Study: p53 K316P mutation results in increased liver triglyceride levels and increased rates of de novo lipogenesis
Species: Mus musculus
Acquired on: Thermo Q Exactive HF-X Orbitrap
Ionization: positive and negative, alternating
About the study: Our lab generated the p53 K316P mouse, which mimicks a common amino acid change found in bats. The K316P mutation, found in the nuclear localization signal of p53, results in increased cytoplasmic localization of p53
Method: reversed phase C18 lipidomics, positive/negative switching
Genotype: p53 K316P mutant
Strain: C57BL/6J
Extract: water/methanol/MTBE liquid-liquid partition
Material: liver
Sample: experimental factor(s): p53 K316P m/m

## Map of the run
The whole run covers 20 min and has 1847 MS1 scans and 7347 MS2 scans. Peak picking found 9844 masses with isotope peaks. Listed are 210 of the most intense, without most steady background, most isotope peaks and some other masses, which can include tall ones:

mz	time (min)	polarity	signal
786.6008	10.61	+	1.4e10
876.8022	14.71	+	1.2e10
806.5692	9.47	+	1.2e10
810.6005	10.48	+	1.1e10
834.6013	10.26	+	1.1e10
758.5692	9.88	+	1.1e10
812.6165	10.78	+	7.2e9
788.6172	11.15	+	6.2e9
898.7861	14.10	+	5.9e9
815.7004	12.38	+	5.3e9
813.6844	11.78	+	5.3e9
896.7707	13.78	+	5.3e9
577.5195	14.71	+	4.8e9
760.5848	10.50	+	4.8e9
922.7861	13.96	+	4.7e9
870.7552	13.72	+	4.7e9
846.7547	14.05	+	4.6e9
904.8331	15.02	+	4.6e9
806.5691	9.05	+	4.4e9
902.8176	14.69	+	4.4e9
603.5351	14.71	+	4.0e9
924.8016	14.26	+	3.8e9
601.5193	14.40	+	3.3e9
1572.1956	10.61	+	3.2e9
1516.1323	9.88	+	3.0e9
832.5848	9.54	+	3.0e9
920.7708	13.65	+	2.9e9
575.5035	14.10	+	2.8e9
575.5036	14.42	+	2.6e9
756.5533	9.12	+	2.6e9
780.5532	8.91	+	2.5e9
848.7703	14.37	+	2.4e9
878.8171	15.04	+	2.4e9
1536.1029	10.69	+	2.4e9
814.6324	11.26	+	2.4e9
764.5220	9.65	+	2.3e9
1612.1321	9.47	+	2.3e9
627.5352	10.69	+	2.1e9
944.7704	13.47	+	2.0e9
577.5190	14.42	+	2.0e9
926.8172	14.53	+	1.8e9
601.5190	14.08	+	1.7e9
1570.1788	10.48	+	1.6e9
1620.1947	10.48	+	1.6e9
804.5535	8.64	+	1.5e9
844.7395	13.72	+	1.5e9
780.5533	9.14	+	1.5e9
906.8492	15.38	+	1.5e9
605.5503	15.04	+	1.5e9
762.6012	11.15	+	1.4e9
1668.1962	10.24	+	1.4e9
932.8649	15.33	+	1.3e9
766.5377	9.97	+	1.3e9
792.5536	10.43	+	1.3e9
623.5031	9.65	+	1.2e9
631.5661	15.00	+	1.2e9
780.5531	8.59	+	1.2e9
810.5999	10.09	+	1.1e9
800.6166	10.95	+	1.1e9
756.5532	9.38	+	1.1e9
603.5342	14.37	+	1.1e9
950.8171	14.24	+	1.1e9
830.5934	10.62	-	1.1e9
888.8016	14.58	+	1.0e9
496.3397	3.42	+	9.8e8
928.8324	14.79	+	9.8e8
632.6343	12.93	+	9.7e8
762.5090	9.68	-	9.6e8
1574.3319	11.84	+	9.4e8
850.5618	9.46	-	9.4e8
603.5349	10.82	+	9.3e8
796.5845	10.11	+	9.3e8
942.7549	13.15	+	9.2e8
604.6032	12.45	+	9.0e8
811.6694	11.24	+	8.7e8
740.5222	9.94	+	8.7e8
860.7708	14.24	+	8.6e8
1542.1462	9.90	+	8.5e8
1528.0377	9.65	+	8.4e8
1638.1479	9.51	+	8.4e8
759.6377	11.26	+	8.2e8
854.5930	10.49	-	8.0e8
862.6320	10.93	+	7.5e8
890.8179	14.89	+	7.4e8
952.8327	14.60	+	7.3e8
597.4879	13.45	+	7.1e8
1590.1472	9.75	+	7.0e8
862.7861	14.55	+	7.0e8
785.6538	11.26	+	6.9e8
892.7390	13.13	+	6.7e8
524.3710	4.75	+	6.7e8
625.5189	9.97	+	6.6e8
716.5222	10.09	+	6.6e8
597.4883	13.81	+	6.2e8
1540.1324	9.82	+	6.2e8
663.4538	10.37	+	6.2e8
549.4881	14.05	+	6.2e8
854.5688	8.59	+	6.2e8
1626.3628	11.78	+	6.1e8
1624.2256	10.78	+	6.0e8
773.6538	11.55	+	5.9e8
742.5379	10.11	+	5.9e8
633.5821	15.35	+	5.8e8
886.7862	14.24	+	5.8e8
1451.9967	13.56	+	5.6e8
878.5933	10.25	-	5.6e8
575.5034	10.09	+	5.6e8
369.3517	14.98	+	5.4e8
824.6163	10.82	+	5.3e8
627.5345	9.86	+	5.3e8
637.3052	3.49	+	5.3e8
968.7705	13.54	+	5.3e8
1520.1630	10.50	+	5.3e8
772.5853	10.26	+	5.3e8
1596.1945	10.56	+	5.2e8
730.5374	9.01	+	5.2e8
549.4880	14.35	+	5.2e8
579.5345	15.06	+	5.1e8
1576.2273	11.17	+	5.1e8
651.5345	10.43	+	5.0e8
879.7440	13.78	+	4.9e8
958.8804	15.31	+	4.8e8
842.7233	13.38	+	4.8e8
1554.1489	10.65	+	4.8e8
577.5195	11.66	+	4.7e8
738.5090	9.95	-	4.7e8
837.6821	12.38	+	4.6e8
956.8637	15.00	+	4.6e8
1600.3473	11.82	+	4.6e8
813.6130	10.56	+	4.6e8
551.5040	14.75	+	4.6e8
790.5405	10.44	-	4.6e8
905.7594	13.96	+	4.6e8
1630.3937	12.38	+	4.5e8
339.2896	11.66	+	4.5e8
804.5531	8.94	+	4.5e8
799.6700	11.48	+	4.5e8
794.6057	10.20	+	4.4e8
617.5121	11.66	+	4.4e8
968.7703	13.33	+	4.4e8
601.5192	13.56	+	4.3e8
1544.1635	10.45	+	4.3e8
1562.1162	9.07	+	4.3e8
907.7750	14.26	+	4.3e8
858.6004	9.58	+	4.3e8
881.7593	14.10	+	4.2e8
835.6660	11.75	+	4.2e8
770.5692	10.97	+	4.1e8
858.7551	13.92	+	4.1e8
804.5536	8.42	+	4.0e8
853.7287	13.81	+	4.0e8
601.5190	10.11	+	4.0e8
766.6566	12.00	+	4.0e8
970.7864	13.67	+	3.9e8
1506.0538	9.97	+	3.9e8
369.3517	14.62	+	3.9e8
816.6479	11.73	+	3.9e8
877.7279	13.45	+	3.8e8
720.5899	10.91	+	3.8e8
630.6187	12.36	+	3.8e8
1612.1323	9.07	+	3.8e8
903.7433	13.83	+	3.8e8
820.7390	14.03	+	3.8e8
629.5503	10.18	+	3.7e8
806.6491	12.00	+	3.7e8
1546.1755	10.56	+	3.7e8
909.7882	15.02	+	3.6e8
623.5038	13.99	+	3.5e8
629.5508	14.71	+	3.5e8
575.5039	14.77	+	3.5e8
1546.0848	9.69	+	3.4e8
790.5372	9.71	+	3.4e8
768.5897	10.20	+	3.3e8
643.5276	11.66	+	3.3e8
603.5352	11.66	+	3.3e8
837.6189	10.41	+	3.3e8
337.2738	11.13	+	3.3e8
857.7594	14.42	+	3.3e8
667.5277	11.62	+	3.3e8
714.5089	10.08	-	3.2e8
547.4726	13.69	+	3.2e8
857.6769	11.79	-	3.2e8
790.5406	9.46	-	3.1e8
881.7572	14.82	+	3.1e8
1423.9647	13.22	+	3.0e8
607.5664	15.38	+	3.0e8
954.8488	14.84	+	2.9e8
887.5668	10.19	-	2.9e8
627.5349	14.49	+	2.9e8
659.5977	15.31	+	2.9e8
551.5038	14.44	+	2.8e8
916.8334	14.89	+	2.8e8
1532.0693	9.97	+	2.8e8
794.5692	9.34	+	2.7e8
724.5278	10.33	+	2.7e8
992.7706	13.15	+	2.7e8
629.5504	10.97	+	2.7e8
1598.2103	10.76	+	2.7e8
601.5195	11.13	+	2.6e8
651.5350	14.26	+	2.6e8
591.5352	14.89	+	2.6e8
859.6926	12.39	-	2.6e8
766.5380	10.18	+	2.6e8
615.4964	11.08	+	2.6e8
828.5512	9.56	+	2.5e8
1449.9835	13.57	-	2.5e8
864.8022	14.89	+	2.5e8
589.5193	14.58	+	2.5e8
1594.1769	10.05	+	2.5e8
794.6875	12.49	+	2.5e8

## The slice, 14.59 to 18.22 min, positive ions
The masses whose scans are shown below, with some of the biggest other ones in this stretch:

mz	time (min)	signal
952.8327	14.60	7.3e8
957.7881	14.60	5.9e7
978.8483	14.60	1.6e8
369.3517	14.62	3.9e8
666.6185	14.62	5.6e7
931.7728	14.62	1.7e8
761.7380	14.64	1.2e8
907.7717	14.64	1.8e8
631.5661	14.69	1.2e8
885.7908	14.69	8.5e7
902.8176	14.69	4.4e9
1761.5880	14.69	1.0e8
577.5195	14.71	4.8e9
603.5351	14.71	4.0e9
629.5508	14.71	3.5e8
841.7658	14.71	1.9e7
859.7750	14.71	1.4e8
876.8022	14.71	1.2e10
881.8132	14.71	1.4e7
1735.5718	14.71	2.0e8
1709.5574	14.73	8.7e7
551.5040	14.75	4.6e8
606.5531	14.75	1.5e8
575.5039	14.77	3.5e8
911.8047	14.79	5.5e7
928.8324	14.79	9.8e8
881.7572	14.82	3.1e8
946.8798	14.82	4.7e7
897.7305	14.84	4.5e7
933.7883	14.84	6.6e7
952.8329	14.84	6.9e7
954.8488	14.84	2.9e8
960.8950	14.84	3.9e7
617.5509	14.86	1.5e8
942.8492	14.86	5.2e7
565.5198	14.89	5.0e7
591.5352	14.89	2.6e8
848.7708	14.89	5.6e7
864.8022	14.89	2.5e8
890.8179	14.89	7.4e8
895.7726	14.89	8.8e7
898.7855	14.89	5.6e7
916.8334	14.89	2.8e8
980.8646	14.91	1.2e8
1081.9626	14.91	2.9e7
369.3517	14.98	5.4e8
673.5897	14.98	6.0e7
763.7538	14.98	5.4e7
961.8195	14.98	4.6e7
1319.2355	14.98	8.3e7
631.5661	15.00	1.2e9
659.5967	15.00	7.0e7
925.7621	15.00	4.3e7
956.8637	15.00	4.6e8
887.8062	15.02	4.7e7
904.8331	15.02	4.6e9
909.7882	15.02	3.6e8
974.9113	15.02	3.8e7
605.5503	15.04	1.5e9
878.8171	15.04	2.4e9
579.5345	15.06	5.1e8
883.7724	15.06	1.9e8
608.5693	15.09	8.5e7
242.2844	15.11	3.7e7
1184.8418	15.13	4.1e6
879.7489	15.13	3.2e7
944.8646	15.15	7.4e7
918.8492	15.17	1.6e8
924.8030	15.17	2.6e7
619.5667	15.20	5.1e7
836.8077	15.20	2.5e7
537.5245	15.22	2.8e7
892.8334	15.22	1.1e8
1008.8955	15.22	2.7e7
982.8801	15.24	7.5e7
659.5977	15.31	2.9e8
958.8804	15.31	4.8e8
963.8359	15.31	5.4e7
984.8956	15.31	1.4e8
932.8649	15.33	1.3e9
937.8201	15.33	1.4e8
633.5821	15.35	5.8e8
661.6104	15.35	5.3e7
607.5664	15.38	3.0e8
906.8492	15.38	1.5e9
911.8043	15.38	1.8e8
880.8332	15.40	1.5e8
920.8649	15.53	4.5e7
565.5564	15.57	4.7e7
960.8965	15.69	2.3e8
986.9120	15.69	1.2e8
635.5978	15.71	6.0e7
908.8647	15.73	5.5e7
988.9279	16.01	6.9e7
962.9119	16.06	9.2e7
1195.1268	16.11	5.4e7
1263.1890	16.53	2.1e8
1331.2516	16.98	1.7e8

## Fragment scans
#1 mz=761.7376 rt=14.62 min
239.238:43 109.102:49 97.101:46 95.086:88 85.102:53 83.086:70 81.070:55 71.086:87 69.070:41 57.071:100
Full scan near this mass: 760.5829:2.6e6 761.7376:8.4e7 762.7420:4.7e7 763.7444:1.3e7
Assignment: Tentative composition C50H97O4+.
Peak assignments:
239.238 = C16H31O+
109.102 = C8H13+
97.101 = C7H13+
95.086 = C7H11+
85.102 = C6H13+
83.086 = C6H11+
81.070 = C6H9+
71.086 = C5H11+
69.070 = C5H9+
57.071 = C4H9+

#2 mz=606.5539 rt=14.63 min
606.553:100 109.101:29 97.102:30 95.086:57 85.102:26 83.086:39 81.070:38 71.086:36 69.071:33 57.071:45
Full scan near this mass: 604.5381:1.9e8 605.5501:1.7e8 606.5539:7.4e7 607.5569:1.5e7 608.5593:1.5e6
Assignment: Tentative composition C39H73O4+.

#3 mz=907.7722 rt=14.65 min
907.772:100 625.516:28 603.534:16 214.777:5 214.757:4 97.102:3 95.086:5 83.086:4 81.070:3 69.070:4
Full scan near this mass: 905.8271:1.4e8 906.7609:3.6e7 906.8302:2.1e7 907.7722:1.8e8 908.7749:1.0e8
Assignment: Tentative composition C57H104NaO6+. Estimated probability 0.87. Likely class: Glycerolipids.
Peak assignments:
907.772 = precursor
603.534 = C37H72NaO4+
97.102 = C7H13+
95.086 = C7H11+
83.086 = C6H11+
81.070 = C6H9+
69.070 = C5H9+

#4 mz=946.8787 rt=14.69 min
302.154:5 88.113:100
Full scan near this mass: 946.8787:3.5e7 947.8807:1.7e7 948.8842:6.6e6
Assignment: Tentative composition C60H116NO6+. Estimated probability 0.72.

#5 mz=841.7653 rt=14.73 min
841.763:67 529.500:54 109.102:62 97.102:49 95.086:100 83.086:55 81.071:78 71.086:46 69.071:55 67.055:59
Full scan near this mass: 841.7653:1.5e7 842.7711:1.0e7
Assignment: Tentative composition C55H101O5+.
Peak assignments:
841.763 = precursor
529.500 = C36H65O2+
109.102 = C8H13+
97.102 = C7H13+
95.086 = C7H11+
83.086 = C6H11+
81.071 = C6H9+
71.086 = C5H11+
69.071 = C5H9+
67.055 = C5H7+

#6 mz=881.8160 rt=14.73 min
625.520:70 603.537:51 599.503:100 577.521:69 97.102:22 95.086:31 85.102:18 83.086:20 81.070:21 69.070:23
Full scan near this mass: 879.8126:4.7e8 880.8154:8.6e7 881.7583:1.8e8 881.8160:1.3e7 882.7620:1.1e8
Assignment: Low-mass fragments fit 97.102 C7H13+, 95.086 C7H11+, 85.102 C6H13+, 83.086 C6H11+, 81.070 C6H9+, 69.070 C5H9+. The spectrum may be mixed.

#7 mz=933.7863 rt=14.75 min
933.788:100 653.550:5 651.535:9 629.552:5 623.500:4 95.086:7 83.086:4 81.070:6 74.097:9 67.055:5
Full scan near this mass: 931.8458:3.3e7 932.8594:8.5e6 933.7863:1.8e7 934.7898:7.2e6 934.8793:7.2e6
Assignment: Composition C59H106NaO6+; not identified further. A better scan would help confirm this. Estimated probability 0.90.
Peak assignments:
933.788 = precursor
95.086 = C7H11+
83.086 = C6H11+
81.070 = C6H9+
67.055 = C5H7+

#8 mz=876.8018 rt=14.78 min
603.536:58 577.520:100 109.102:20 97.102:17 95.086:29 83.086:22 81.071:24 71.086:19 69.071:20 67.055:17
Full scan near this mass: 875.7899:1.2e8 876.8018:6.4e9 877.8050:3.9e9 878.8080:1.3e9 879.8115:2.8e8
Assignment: Level 3: TG 52:2 | C55H102O6 | [M+NH4]+.
Peak assignments:
603.536 = C39H71O4+
577.520 = C37H69O4+
109.102 = C8H13+
97.102 = C7H13+
95.086 = C7H11+
83.086 = C6H11+
81.071 = C6H9+
71.086 = C5H11+
69.071 = C5H9+
67.055 = C5H7+

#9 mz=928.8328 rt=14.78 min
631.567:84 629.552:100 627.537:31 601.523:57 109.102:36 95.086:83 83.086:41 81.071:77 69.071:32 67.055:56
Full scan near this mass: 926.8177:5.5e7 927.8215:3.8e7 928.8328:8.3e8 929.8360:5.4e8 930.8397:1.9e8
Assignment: Elutes with scan 7, and together they fit one molecule, C59H106O6, as [M+Na]+ there and [M+NH4]+ here. triacylglycerol; TG 56:4; C59H106O6; [M+NH4]+.
Peak assignments:
631.567 = C41H75O4+
629.552 = C41H73O4+
627.537 = C41H71O4+
601.523 = C39H69O4+
109.102 = C8H13+
95.086 = C7H11+
83.086 = C6H11+
81.071 = C6H9+
69.071 = C5H9+
67.055 = C5H7+

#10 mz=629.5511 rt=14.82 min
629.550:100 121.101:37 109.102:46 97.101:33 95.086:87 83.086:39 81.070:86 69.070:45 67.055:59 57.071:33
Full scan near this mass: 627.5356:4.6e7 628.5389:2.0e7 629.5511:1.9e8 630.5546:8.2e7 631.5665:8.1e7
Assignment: Tentative composition C41H73O4+. Estimated probability 0.74.
Peak assignments:
629.550 = precursor
121.101 = C9H13+
109.102 = C8H13+
97.101 = C7H13+
95.086 = C7H11+
83.086 = C6H11+
81.070 = C6H9+
69.070 = C5H9+
67.055 = C5H7+
57.071 = C4H9+

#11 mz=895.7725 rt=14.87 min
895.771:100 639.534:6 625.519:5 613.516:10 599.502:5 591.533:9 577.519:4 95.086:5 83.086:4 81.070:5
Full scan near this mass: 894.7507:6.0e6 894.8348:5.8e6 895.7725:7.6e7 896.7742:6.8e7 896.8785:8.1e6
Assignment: Composition C56H104NaO6+; not identified further. Estimated probability 0.99. Likely class: Glycerolipids.
Peak assignments:
895.771 = precursor
639.534 = C40H72NaO4+
625.519 = C39H70NaO4+
599.502 = C37H68NaO4+
591.533 = C36H72NaO4+
95.086 = C7H11+
83.086 = C6H11+
81.070 = C6H9+

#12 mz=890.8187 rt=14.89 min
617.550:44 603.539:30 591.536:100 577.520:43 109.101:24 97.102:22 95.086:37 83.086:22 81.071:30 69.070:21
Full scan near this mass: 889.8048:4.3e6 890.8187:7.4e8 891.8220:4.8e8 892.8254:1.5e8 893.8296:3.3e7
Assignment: Lipid: TG 53:2 (C56H104O6, [M+NH4]+).
Peak assignments:
617.550 = C40H73O4+
603.539 = C39H71O4+
591.536 = C38H71O4+
577.520 = C37H69O4+
109.101 = C8H13+
97.102 = C7H13+
95.086 = C7H11+
83.086 = C6H11+
81.071 = C6H9+
69.070 = C5H9+

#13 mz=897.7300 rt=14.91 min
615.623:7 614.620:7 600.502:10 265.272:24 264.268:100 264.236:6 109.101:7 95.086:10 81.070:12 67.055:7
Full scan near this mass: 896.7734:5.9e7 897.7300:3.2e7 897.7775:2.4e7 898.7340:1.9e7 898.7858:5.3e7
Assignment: Composition C55H102KO6+; not identified further. Another ion of the same compound would help confirm this. Much of the strong signal is not assigned to this ion. The spectrum may be mixed.

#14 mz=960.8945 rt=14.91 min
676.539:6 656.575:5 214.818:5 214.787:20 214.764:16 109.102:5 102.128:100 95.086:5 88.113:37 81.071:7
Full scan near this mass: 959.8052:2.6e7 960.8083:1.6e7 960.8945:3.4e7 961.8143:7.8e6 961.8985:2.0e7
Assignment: Low-mass fragments fit 102.128 C6H16N+, 95.086 C7H11+, 88.113 C5H14N+, 81.071 C6H9+.

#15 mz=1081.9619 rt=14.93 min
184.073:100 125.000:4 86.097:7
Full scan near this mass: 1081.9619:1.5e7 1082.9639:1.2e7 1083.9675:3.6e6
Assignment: Tentative composition C65H130N2O7P+. Estimated probability 0.71.
Peak assignments:
184.073 = C5H15NO4P+
125.000 = C2H6O4P+
86.097 = C5H12N+

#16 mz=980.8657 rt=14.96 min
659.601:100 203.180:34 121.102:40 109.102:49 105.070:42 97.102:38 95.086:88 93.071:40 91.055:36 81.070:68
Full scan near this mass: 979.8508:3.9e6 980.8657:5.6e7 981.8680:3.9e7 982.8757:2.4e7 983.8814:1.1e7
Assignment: Level 3: TG 60:6 | C63H110O6 | [M+NH4]+.
Peak assignments:
659.601 = C43H79O4+
203.180 = C15H23+
121.102 = C9H13+
109.102 = C8H13+
105.070 = C8H9+
97.102 = C7H13+
95.086 = C7H11+
93.071 = C7H9+
91.055 = C7H7+
81.070 = C6H9+

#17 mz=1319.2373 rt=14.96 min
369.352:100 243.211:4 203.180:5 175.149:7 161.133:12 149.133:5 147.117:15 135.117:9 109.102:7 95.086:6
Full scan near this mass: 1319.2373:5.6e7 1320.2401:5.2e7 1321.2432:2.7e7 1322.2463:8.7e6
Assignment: Probably CE 18:1, C45H78O2, as [2M+NH4]+. Another ion of the same compound would help confirm this. Estimated probability 0.74.
Peak assignments:
369.352 = C27H45+
243.211 = C18H27+
203.180 = C15H23+
175.149 = C13H19+
161.133 = C12H17+
149.133 = C11H17+
147.117 = C11H15+
135.117 = C10H15+
109.102 = C8H13+
95.086 = C7H11+

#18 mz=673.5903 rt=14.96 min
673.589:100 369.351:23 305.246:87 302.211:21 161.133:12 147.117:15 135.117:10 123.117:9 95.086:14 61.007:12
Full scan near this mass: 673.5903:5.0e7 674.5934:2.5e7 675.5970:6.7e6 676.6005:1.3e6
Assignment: Ion C45H78NaO2+, likely [M+Na]+ of C45H78O2; structure open. Estimated probability 0.77. Likely class: Steroids and steroid derivatives.
Peak assignments:
673.589 = precursor
305.246 = C18H34NaO2+
161.133 = C12H17+
147.117 = C11H15+
135.117 = C10H15+
123.117 = C9H15+
95.086 = C7H11+

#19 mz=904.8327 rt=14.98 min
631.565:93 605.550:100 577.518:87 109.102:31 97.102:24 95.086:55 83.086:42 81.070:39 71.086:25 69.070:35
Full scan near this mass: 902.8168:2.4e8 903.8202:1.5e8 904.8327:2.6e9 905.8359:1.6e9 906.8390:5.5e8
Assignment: Lipid: TG 54:2 (C57H106O6, [M+NH4]+).
Peak assignments:
605.550 = C39H73O4+
109.102 = C8H13+
97.102 = C7H13+
95.086 = C7H11+
83.086 = C6H11+
81.070 = C6H9+
71.086 = C5H11+
69.070 = C5H9+

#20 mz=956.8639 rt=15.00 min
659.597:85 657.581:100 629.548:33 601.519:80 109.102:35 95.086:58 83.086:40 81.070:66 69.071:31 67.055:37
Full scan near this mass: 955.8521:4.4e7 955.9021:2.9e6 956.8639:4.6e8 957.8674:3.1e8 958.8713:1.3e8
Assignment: [M+NH4]+ of TG 58:4, C61H110O6 (rule-based lipid annotation). Only the total of carbons and double bonds is known.
Peak assignments:
659.597 = C43H79O4+
601.519 = C39H69O4+
109.102 = C8H13+
95.086 = C7H11+
83.086 = C6H11+
81.070 = C6H9+
69.071 = C5H9+
67.055 = C5H7+

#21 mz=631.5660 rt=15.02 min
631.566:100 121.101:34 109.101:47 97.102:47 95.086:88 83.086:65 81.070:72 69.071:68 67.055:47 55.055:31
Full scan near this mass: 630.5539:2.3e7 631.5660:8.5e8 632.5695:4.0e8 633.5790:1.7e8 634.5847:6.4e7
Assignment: Composition C41H75O4+; not identified further. Estimated probability 0.99.
Peak assignments:
631.566 = precursor
121.101 = C9H13+
109.101 = C8H13+
97.102 = C7H13+
95.086 = C7H11+
83.086 = C6H11+
81.070 = C6H9+
69.071 = C5H9+
67.055 = C5H7+
55.055 = C4H7+

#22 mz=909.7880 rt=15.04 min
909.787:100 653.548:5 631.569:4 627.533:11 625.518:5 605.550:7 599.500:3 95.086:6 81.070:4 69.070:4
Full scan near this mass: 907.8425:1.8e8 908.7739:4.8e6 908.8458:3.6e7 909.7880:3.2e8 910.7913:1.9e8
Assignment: Comes out with scan 19, and the two masses fit one molecule, C57H106O6, as [M+NH4]+ there and [M+Na]+ here. That would make the ion C57H106NaO6+.
Peak assignments:
909.787 = precursor
653.548 = C41H74NaO4+
631.569 = C41H75O4+
627.533 = C39H72NaO4+
625.518 = C39H70NaO4+
605.550 = C37H74NaO4+
95.086 = C7H11+
81.070 = C6H9+
69.070 = C5H9+

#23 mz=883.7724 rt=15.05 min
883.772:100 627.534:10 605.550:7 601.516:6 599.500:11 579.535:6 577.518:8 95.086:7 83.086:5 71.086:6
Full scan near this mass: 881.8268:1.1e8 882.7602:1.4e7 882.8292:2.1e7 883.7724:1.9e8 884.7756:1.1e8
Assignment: Composition C55H104NaO6+; not identified further. Estimated probability 0.96. Likely class: Glycerolipids.
Peak assignments:
883.772 = precursor
627.534 = C39H72NaO4+
577.518 = C35H70NaO4+
95.086 = C7H11+
83.086 = C6H11+
71.086 = C5H11+

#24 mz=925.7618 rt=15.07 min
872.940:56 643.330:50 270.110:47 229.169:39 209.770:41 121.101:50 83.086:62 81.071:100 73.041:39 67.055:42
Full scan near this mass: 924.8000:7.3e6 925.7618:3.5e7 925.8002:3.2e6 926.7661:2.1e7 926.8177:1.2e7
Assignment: Elutes with scan 19, and together they fit one molecule, C57H106O6, as [M+NH4]+ there and [M+K]+ here. That would make the ion C57H106KO6+.
Peak assignments:
270.110 = C13H18O6+•
121.101 = C9H13+
83.086 = C6H11+
81.071 = C6H9+
67.055 = C5H7+

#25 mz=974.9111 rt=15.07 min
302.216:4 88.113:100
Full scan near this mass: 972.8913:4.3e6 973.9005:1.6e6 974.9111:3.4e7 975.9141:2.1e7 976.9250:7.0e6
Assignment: Tentative composition C62H120NO6+. Estimated probability 0.72. Likely class: Glycerolipids.

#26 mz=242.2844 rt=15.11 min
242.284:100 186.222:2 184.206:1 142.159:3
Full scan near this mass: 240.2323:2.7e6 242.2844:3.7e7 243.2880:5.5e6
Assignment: [M]+ of C16H36N; probably Tetrabutylammonium, CCCC[N+](CCCC)(CCCC)CCCC or a near isomer. Estimated probability 0.88.
Peak assignments:
242.284 = precursor
186.222 = C12H28N+ loss of C4H8
184.206 = C12H26N+ loss of C4H10
142.159 = C9H20N+
Structure candidates for C16H36N [M]+, most likely first:
Tetrabutylammonium, CCCC[N+](CCCC)(CCCC)CCCC: 0.48
not listed: 0.52

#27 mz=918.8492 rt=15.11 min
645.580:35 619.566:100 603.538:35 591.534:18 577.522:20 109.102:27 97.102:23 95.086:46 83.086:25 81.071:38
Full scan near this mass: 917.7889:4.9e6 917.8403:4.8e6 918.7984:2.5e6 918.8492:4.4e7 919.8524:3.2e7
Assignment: triacylglycerol; TG 55:2; C58H108O6; [M+NH4]+.
Peak assignments:
619.566 = C40H75O4+
603.538 = C39H71O4+
577.522 = C37H69O4+
109.102 = C8H13+
97.102 = C7H13+
95.086 = C7H11+
83.086 = C6H11+
81.071 = C6H9+

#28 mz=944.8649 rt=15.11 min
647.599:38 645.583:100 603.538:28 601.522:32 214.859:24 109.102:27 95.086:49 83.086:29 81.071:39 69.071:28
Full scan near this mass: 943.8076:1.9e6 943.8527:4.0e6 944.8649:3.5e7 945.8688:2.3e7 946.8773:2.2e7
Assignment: Composition C60H114NO6+; not identified further. Estimated probability 0.99.
Peak assignments:
647.599 = C42H79O4+
645.583 = C42H77O4+
603.538 = C39H71O4+
601.522 = C39H69O4+
109.102 = C8H13+
95.086 = C7H11+
83.086 = C6H11+
81.071 = C6H9+
69.071 = C5H9+

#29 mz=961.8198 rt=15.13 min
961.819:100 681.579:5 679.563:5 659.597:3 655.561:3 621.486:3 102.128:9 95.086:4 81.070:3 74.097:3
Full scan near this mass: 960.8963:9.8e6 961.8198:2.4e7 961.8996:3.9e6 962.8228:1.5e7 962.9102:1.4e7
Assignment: Appears at about the same time as scan 20, and together they fit one molecule, C61H110O6, as [M+NH4]+ there and [M+Na]+ here. The ion is then C61H110NaO6+.

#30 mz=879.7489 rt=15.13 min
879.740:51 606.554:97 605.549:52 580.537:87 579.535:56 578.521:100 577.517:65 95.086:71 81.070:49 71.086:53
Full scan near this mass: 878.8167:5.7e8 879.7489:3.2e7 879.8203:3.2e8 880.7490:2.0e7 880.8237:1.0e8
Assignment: Low-mass fragments fit 95.086 C7H11+, 81.070 C6H9+, 71.086 C5H11+. The spectrum may be mixed.

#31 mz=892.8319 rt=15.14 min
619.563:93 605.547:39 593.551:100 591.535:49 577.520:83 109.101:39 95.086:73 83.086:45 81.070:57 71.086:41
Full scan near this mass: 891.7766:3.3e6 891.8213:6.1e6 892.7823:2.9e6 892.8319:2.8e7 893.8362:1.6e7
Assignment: Tentative composition C56H110NO6+.
Peak assignments:
593.551 = C38H73O4+
591.535 = C38H71O4+
577.520 = C37H69O4+
109.101 = C8H13+
95.086 = C7H11+
83.086 = C6H11+
81.070 = C6H9+
71.086 = C5H11+

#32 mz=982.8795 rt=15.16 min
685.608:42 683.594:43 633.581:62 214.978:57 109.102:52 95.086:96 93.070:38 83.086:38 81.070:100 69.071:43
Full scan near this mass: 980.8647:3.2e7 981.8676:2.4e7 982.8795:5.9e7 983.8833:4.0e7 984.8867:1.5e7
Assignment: Tentative composition C63H116NO6+.
Peak assignments:
109.102 = C8H13+
95.086 = C7H11+
93.070 = C7H9+
83.086 = C6H11+
81.070 = C6H9+
69.071 = C5H9+

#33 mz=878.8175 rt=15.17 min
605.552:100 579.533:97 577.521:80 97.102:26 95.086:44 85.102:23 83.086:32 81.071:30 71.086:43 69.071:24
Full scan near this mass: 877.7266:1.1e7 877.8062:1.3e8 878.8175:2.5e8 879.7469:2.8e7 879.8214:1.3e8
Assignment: triacylglycerol; TG 52:1; C55H104O6; [M+NH4]+.
Peak assignments:
605.552 = C39H73O4+
577.521 = C37H69O4+
97.102 = C7H13+
95.086 = C7H11+
85.102 = C6H13+
83.086 = C6H11+
81.071 = C6H9+
71.086 = C5H11+
69.071 = C5H9+

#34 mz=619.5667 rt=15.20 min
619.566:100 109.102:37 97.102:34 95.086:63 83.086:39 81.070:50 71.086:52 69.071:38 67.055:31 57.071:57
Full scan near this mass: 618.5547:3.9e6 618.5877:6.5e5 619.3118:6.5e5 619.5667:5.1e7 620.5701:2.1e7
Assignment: Appears at about the same time as scan 27, which has this ion among its fragments, so it may be a piece formed before the scan. Going by this scan only: Composition C40H75O4+; not identified further. Estimated probability 0.96.
Peak assignments:
619.566 = precursor
109.102 = C8H13+
97.102 = C7H13+
95.086 = C7H11+
83.086 = C6H11+
81.070 = C6H9+
71.086 = C5H11+
69.071 = C5H9+
67.055 = C5H7+
57.071 = C4H9+

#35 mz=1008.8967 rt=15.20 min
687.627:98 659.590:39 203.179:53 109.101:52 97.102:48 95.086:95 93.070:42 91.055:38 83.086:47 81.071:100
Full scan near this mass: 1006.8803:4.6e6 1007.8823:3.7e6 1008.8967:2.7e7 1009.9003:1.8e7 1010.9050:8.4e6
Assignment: Composition C65H118NO6+; not identified further. Estimated probability 0.99. Likely class: Glycerolipids.
Peak assignments:
659.590 = C42H77NO4+•
203.179 = C15H23+
109.101 = C8H13+
97.102 = C7H13+
95.086 = C7H11+
93.070 = C7H9+
91.055 = C7H7+
83.086 = C6H11+
81.071 = C6H9+

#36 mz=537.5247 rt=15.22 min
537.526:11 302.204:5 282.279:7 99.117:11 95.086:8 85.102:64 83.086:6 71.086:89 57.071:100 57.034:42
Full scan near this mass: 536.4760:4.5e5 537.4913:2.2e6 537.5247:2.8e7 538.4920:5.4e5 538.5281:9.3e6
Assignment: Tentative composition C35H69O3+. Estimated probability 0.60.
Peak assignments:
537.526 = precursor
99.117 = C7H15+
95.086 = C7H11+
85.102 = C6H13+
83.086 = C6H11+
71.086 = C5H11+
57.071 = C4H9+
57.034 = C3H5O+

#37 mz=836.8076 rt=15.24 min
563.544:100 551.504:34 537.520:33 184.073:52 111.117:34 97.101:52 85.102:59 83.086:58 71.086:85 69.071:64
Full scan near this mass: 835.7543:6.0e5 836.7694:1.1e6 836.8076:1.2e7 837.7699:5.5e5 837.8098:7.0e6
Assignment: Low-mass fragments fit 111.117 C8H15+, 97.101 C7H13+, 85.102 C6H13+, 83.086 C6H11+, 71.086 C5H11+, 69.071 C5H9+. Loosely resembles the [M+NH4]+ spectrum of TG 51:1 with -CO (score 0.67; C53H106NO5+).

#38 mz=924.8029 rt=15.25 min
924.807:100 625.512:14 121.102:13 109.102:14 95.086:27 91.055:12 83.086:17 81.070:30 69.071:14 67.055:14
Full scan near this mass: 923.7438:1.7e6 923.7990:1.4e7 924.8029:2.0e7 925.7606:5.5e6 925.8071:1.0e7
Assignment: Composition C59H106NO6+; not identified further. Estimated probability 0.99. Likely class: Glycerolipids.
Peak assignments:
924.807 = precursor
121.102 = C9H13+
109.102 = C8H13+
95.086 = C7H11+
91.055 = C7H7+
83.086 = C6H11+
81.070 = C6H9+
69.071 = C5H9+
67.055 = C5H7+

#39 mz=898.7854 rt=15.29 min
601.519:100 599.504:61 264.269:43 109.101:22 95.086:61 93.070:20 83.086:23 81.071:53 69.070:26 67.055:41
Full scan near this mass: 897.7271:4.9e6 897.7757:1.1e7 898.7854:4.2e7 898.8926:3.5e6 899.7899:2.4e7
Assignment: Composition C57H104NO6+; not identified further. Estimated probability 1.00.
Peak assignments:
601.519 = C39H69O4+
599.504 = C39H67O4+
264.269 = C18H34N+
109.101 = C8H13+
95.086 = C7H11+
93.070 = C7H9+
83.086 = C6H11+
81.071 = C6H9+
69.070 = C5H9+
67.055 = C5H7+

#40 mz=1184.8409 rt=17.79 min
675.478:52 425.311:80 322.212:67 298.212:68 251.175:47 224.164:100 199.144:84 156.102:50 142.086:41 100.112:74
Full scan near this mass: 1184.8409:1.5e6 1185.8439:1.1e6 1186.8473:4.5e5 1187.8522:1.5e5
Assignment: [M+H]+ of C62H109N11O11; a weak lead is CC=CCC(C)C=C1C(=O)NC(CC)C(=O)N(C)CC(=O)N(C)C(CC(C)C)C(=O)NC(C(C)C)C(=O)N(C)C(CC(C)C)C(=O)NC(C)C(=O)NC(C)C(=O)N(C)C(CC(C)C)C(=O)N(C)C(CC(C)C)C(=O)N(C)C(C(C)C)C(=O)N1C or something close to it. Estimated probability 0.52.
Peak assignments:
251.175 = C12H21N5O+•
224.164 = C11H20N4O+•
199.144 = C10H19N2O2+
156.102 = C8H14NO2+
142.086 = C7H12NO2+
100.112 = C6H14N+
Structure candidates, most likely first:
CC=CCC(C)C=C1C(=O)NC(CC)C(=O)N(C)CC(=O)N(C)C(CC(C)C)C(=O)NC(C(C)C)C(=O)N(C)C(CC(C)C)C(=O)NC(C)C(=O)NC(C)C(=O)N(C)C(CC(C)C)C(=O)N(C)C(CC(C)C)C(=O)N(C)C(C(C)C)C(=O)N1C as [M+H]+: 0.21
CC=CCC(C)C1CC(C)C2C(=O)N(C)C1C(=O)NC(CC)C(=O)N(C)CC(=O)N(C)C(CC(C)C)C(=O)NC(C(C)C)C(=O)N(C)C(CC(C)C)C(=O)NC(C)C(=O)NC(C)C(=O)N(C)C(CC(C)C)C(=O)N(C)C(CC(C)C)C(=O)N2C as [M+H]+: 0.05
Isocyclosporin A, CC=CCC(C)C1OC(=O)C(C(C)C)N(C)C(=O)C(CC(C)C)N(C)C(=O)C(CC(C)C)N(C)C(=O)C(C)NC(=O)C(C)NC(=O)C(CC(C)C)N(C)C(=O)C(C(C)C)NC(=O)C(CC(C)C)N(C)C(=O)CN(C)C(=O)C(CC)NC(=O)C1NC as [M+H-H2O]+: 0.03
not listed: 0.71

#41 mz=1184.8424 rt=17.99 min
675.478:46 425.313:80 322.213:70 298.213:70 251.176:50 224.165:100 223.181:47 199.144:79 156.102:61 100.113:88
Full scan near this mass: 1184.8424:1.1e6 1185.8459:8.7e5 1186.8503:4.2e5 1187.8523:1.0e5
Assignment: [M+H]+ of C62H109N11O11; a weak lead is CC=CCC(C)C=C1C(=O)NC(CC)C(=O)N(C)CC(=O)N(C)C(CC(C)C)C(=O)NC(C(C)C)C(=O)N(C)C(CC(C)C)C(=O)NC(C)C(=O)NC(C)C(=O)N(C)C(CC(C)C)C(=O)N(C)C(CC(C)C)C(=O)N(C)C(C(C)C)C(=O)N1C or something close to it. Estimated probability 0.52.
Peak assignments:
322.213 = C17H28N3O3+
298.213 = C15H28N3O3+
251.176 = C14H23N2O2+
224.165 = C13H22NO2+
223.181 = C13H23N2O+
199.144 = C10H19N2O2+
156.102 = C8H14NO2+
100.113 = C6H14N+
Structure candidates, most likely first:
CC=CCC(C)C=C1C(=O)NC(CC)C(=O)N(C)CC(=O)N(C)C(CC(C)C)C(=O)NC(C(C)C)C(=O)N(C)C(CC(C)C)C(=O)NC(C)C(=O)NC(C)C(=O)N(C)C(CC(C)C)C(=O)N(C)C(CC(C)C)C(=O)N(C)C(C(C)C)C(=O)N1C as [M+H]+: 0.21
CC=CCC(C)C1CC(C)C2C(=O)N(C)C1C(=O)NC(CC)C(=O)N(C)CC(=O)N(C)C(CC(C)C)C(=O)NC(C(C)C)C(=O)N(C)C(CC(C)C)C(=O)NC(C)C(=O)NC(C)C(=O)N(C)C(CC(C)C)C(=O)N(C)C(CC(C)C)C(=O)N2C as [M+H]+: 0.05
Isocyclosporin A, CC=CCC(C)C1OC(=O)C(C(C)C)N(C)C(=O)C(CC(C)C)N(C)C(=O)C(CC(C)C)N(C)C(=O)C(C)NC(=O)C(C)NC(=O)C(CC(C)C)N(C)C(=O)C(C(C)C)NC(=O)C(CC(C)C)N(C)C(=O)CN(C)C(=O)C(CC)NC(=O)C1NC as [M+H-H2O]+: 0.03
not listed: 0.71

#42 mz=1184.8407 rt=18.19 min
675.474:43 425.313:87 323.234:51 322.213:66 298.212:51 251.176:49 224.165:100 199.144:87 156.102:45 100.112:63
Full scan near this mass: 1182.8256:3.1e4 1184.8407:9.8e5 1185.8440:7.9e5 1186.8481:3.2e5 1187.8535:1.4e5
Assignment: [M+H]+ of C62H109N11O11; a weak lead is CC=CCC(C)C=C1C(=O)NC(CC)C(=O)N(C)CC(=O)N(C)C(CC(C)C)C(=O)NC(C(C)C)C(=O)N(C)C(CC(C)C)C(=O)NC(C)C(=O)NC(C)C(=O)N(C)C(CC(C)C)C(=O)N(C)C(CC(C)C)C(=O)N(C)C(C(C)C)C(=O)N1C or something close to it. Estimated probability 0.52.
Peak assignments:
323.234 = C18H31N2O3+
322.213 = C17H28N3O3+
251.176 = C14H23N2O2+
224.165 = C13H22NO2+
156.102 = C8H14NO2+
100.112 = C6H14N+
Structure candidates, most likely first:
CC=CCC(C)C=C1C(=O)NC(CC)C(=O)N(C)CC(=O)N(C)C(CC(C)C)C(=O)NC(C(C)C)C(=O)N(C)C(CC(C)C)C(=O)NC(C)C(=O)NC(C)C(=O)N(C)C(CC(C)C)C(=O)N(C)C(CC(C)C)C(=O)N(C)C(C(C)C)C(=O)N1C as [M+H]+: 0.21
CC=CCC(C)C1CC(C)C2C(=O)N(C)C1C(=O)NC(CC)C(=O)N(C)CC(=O)N(C)C(CC(C)C)C(=O)NC(C(C)C)C(=O)N(C)C(CC(C)C)C(=O)NC(C)C(=O)NC(C)C(=O)N(C)C(CC(C)C)C(=O)N(C)C(CC(C)C)C(=O)N2C as [M+H]+: 0.05
Isocyclosporin A, CC=CCC(C)C1OC(=O)C(C(C)C)N(C)C(=O)C(CC(C)C)N(C)C(=O)C(CC(C)C)N(C)C(=O)C(C)NC(=O)C(C)NC(=O)C(CC(C)C)N(C)C(=O)C(C(C)C)NC(=O)C(CC(C)C)N(C)C(=O)CN(C)C(=O)C(CC)NC(=O)C1NC as [M+H-H2O]+: 0.03
not listed: 0.71

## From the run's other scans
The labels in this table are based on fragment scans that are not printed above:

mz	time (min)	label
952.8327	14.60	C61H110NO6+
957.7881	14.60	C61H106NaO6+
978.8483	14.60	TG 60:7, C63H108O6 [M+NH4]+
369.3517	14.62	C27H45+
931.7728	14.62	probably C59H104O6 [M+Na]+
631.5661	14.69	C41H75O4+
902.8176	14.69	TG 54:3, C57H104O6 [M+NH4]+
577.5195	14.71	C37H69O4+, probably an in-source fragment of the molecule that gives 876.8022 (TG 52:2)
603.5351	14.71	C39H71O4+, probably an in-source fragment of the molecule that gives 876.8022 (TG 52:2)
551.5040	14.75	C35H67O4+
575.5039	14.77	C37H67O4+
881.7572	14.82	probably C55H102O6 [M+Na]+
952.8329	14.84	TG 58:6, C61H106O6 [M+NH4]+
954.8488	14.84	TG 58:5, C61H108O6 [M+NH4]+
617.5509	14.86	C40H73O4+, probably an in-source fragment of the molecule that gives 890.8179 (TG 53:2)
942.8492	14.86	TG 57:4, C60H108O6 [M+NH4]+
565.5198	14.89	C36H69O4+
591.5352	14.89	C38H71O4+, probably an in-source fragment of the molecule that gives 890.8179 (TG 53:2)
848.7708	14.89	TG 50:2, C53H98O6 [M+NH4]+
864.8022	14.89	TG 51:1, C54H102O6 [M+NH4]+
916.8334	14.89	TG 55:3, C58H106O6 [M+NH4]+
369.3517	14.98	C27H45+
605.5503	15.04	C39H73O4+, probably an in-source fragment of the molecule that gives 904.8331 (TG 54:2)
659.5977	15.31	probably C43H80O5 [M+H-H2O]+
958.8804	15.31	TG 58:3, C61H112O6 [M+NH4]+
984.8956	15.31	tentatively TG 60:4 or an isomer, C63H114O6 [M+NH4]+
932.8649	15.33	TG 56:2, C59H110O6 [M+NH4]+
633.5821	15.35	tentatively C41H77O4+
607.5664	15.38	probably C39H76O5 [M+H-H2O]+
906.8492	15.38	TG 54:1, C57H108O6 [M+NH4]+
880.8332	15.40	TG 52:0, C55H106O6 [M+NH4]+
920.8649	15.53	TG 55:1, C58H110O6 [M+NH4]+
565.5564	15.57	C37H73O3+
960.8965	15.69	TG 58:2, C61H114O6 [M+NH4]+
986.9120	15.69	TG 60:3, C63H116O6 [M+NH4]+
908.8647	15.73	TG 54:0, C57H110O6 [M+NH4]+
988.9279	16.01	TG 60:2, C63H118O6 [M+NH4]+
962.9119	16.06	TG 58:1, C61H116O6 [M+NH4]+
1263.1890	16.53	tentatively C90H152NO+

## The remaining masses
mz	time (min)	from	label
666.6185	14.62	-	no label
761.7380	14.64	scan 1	tentatively C50H97O4+
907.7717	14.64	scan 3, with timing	probably [M+Na]+ of the molecule that gives 902.8176 (TG 54:3)
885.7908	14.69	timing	probably [M+H]+ of the molecule that gives 902.8176 (TG 54:3)
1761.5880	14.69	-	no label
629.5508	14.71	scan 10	tentatively C41H73O4+
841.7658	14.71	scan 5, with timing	probably [M+H-H2O]+ of the molecule that gives 876.8022 (TG 52:2)
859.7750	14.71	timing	probably [M+H]+ of the molecule that gives 876.8022 (TG 52:2)
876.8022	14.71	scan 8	TG 52:2, C55H102O6 [M+NH4]+
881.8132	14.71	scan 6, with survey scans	probably an isotope peak of 876.8022
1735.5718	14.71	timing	probably [2M+NH4]+ of the molecule that gives 876.8022 (TG 52:2)
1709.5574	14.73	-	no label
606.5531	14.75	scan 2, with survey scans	probably an isotope peak of 603.5351
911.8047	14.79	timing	probably [M+H]+ of the molecule that gives 928.8324 (TG 56:4)
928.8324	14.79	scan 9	TG 56:4, C59H106O6 [M+NH4]+
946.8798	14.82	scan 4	tentatively C60H116NO6+
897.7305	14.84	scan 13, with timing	probably [M+K]+ of the molecule that gives 881.7572 (C55H102O6)
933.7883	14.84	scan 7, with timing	probably [M+Na]+ of the molecule that gives 928.8324 (TG 56:4)
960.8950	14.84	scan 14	no label
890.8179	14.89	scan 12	TG 53:2, C56H104O6 [M+NH4]+
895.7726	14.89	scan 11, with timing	probably [M+Na]+ of the molecule that gives 890.8179 (TG 53:2)
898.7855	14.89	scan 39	C57H104NO6+
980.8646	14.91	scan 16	TG 60:6, C63H110O6 [M+NH4]+
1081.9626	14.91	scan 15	tentatively C65H130N2O7P+
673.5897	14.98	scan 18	probably C45H78O2 [M+Na]+
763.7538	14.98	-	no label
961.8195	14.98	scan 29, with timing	probably [M+Na]+ of the molecule that gives 956.8637 (TG 58:4)
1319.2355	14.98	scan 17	likely CE 18:1, C45H78O2 [2M+NH4]+
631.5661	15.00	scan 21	C41H75O4+
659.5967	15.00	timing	probably an in-source fragment of the molecule that gives 956.8637 (TG 58:4)
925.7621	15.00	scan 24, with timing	probably [M+K]+ of the molecule that gives 904.8331 (TG 54:2)
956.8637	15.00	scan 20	TG 58:4, C61H110O6 [M+NH4]+
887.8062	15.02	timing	probably [M+H]+ of the molecule that gives 904.8331 (TG 54:2)
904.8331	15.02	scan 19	TG 54:2, C57H106O6 [M+NH4]+
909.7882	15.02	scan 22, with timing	probably [M+Na]+ of the molecule that gives 904.8331 (TG 54:2)
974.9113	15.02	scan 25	tentatively C62H120NO6+
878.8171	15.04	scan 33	TG 52:1, C55H104O6 [M+NH4]+
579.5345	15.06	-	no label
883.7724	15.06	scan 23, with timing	probably [M+Na]+ of the molecule that gives 878.8171 (TG 52:1)
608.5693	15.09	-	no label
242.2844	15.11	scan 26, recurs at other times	likely Tetrabutylammonium or an isomer, C16H36N [M]+, usually a lab contaminant (perhaps background, or a peak's tail)
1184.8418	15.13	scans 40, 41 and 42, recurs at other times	tentatively CC=CCC(C)C=C1C(=O)NC(CC)C(=O)N(C)CC(=O)N(C)C(CC(C)C)C(=O)NC(C(C)C)C(=O)N(C)C(CC(C)C)C(=O)NC(C)C(=O)NC(C)C(=O)N(C)C(CC(C)C)C(=O)N(C)C(CC(C)C)C(=O)N(C)C(C(C)C)C(=O)N1C or an isomer, C62H109N11O11 [M+H]+ (perhaps background, or a peak's tail)
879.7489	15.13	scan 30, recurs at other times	no label (perhaps background, or a peak's tail)
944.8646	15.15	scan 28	C60H114NO6+
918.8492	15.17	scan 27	TG 55:2, C58H108O6 [M+NH4]+
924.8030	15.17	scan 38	C59H106NO6+
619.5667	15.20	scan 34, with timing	C40H75O4+, probably an in-source fragment of the molecule that gives 918.8492 (TG 55:2)
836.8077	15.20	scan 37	no label
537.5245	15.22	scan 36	tentatively C35H69O3+
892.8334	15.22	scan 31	tentatively C56H110NO6+
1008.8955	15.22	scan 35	C65H118NO6+
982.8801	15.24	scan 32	tentatively C63H116NO6+
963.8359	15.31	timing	probably [M+Na]+ of the molecule that gives 958.8804 (TG 58:3)
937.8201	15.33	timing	probably [M+Na]+ of the molecule that gives 932.8649 (TG 56:2)
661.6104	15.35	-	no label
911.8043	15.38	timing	probably [M+Na]+ of the molecule that gives 906.8492 (TG 54:1)
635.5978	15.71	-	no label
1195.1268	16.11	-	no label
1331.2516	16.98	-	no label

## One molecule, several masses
- At 14.69 min, 3 masses probably come from one molecule, TG 54:3 (C57H104O6): 902.8176 [M+NH4]+, 885.7908 [M+H]+ and 907.7717 [M+Na]+.
- At 14.71 min, 6 masses probably come from one molecule, TG 52:2 (C55H102O6): 876.8022 [M+NH4]+, 859.7750 [M+H]+, 841.7658 [M+H-H2O]+, 1735.5718 [2M+NH4]+, 577.5195 fragment and 603.5351 fragment.
- At 14.79 min, 3 masses probably come from one molecule, TG 56:4 (C59H106O6): 928.8324 [M+NH4]+, 911.8047 [M+H]+ and 933.7883 [M+Na]+.
- At 14.82 min, 2 masses probably come from one molecule, C55H102O6: 881.7572 [M+Na]+ and 897.7305 [M+K]+.
- At 14.89 min, 4 masses probably come from one molecule, TG 53:2 (C56H104O6): 890.8179 [M+NH4]+, 895.7726 [M+Na]+, 591.5352 fragment and 617.5509 fragment.
- At 15.00 min, 3 masses probably come from one molecule, TG 58:4 (C61H110O6): 956.8637 [M+NH4]+, 961.8195 [M+Na]+ and 659.5967 fragment.
- At 15.02 min, 5 masses probably come from one molecule, TG 54:2 (C57H106O6): 904.8331 [M+NH4]+, 887.8062 [M+H]+, 909.7882 [M+Na]+, 925.7621 [M+K]+ and 605.5503 fragment.
- At 15.04 min, 2 masses probably come from one molecule, TG 52:1 (C55H104O6): 878.8171 [M+NH4]+ and 883.7724 [M+Na]+.
- At 15.17 min, 2 masses probably come from one molecule, TG 55:2 (C58H108O6): 918.8492 [M+NH4]+ and 619.5667 fragment.
- At 15.31 min, 2 masses probably come from one molecule, TG 58:3 (C61H112O6): 958.8804 [M+NH4]+ and 963.8359 [M+Na]+.
- At 15.33 min, 2 masses probably come from one molecule, TG 56:2 (C59H110O6): 932.8649 [M+NH4]+ and 937.8201 [M+Na]+.
- At 15.38 min, 2 masses probably come from one molecule, TG 54:1 (C57H108O6): 906.8492 [M+NH4]+ and 911.8043 [M+Na]+.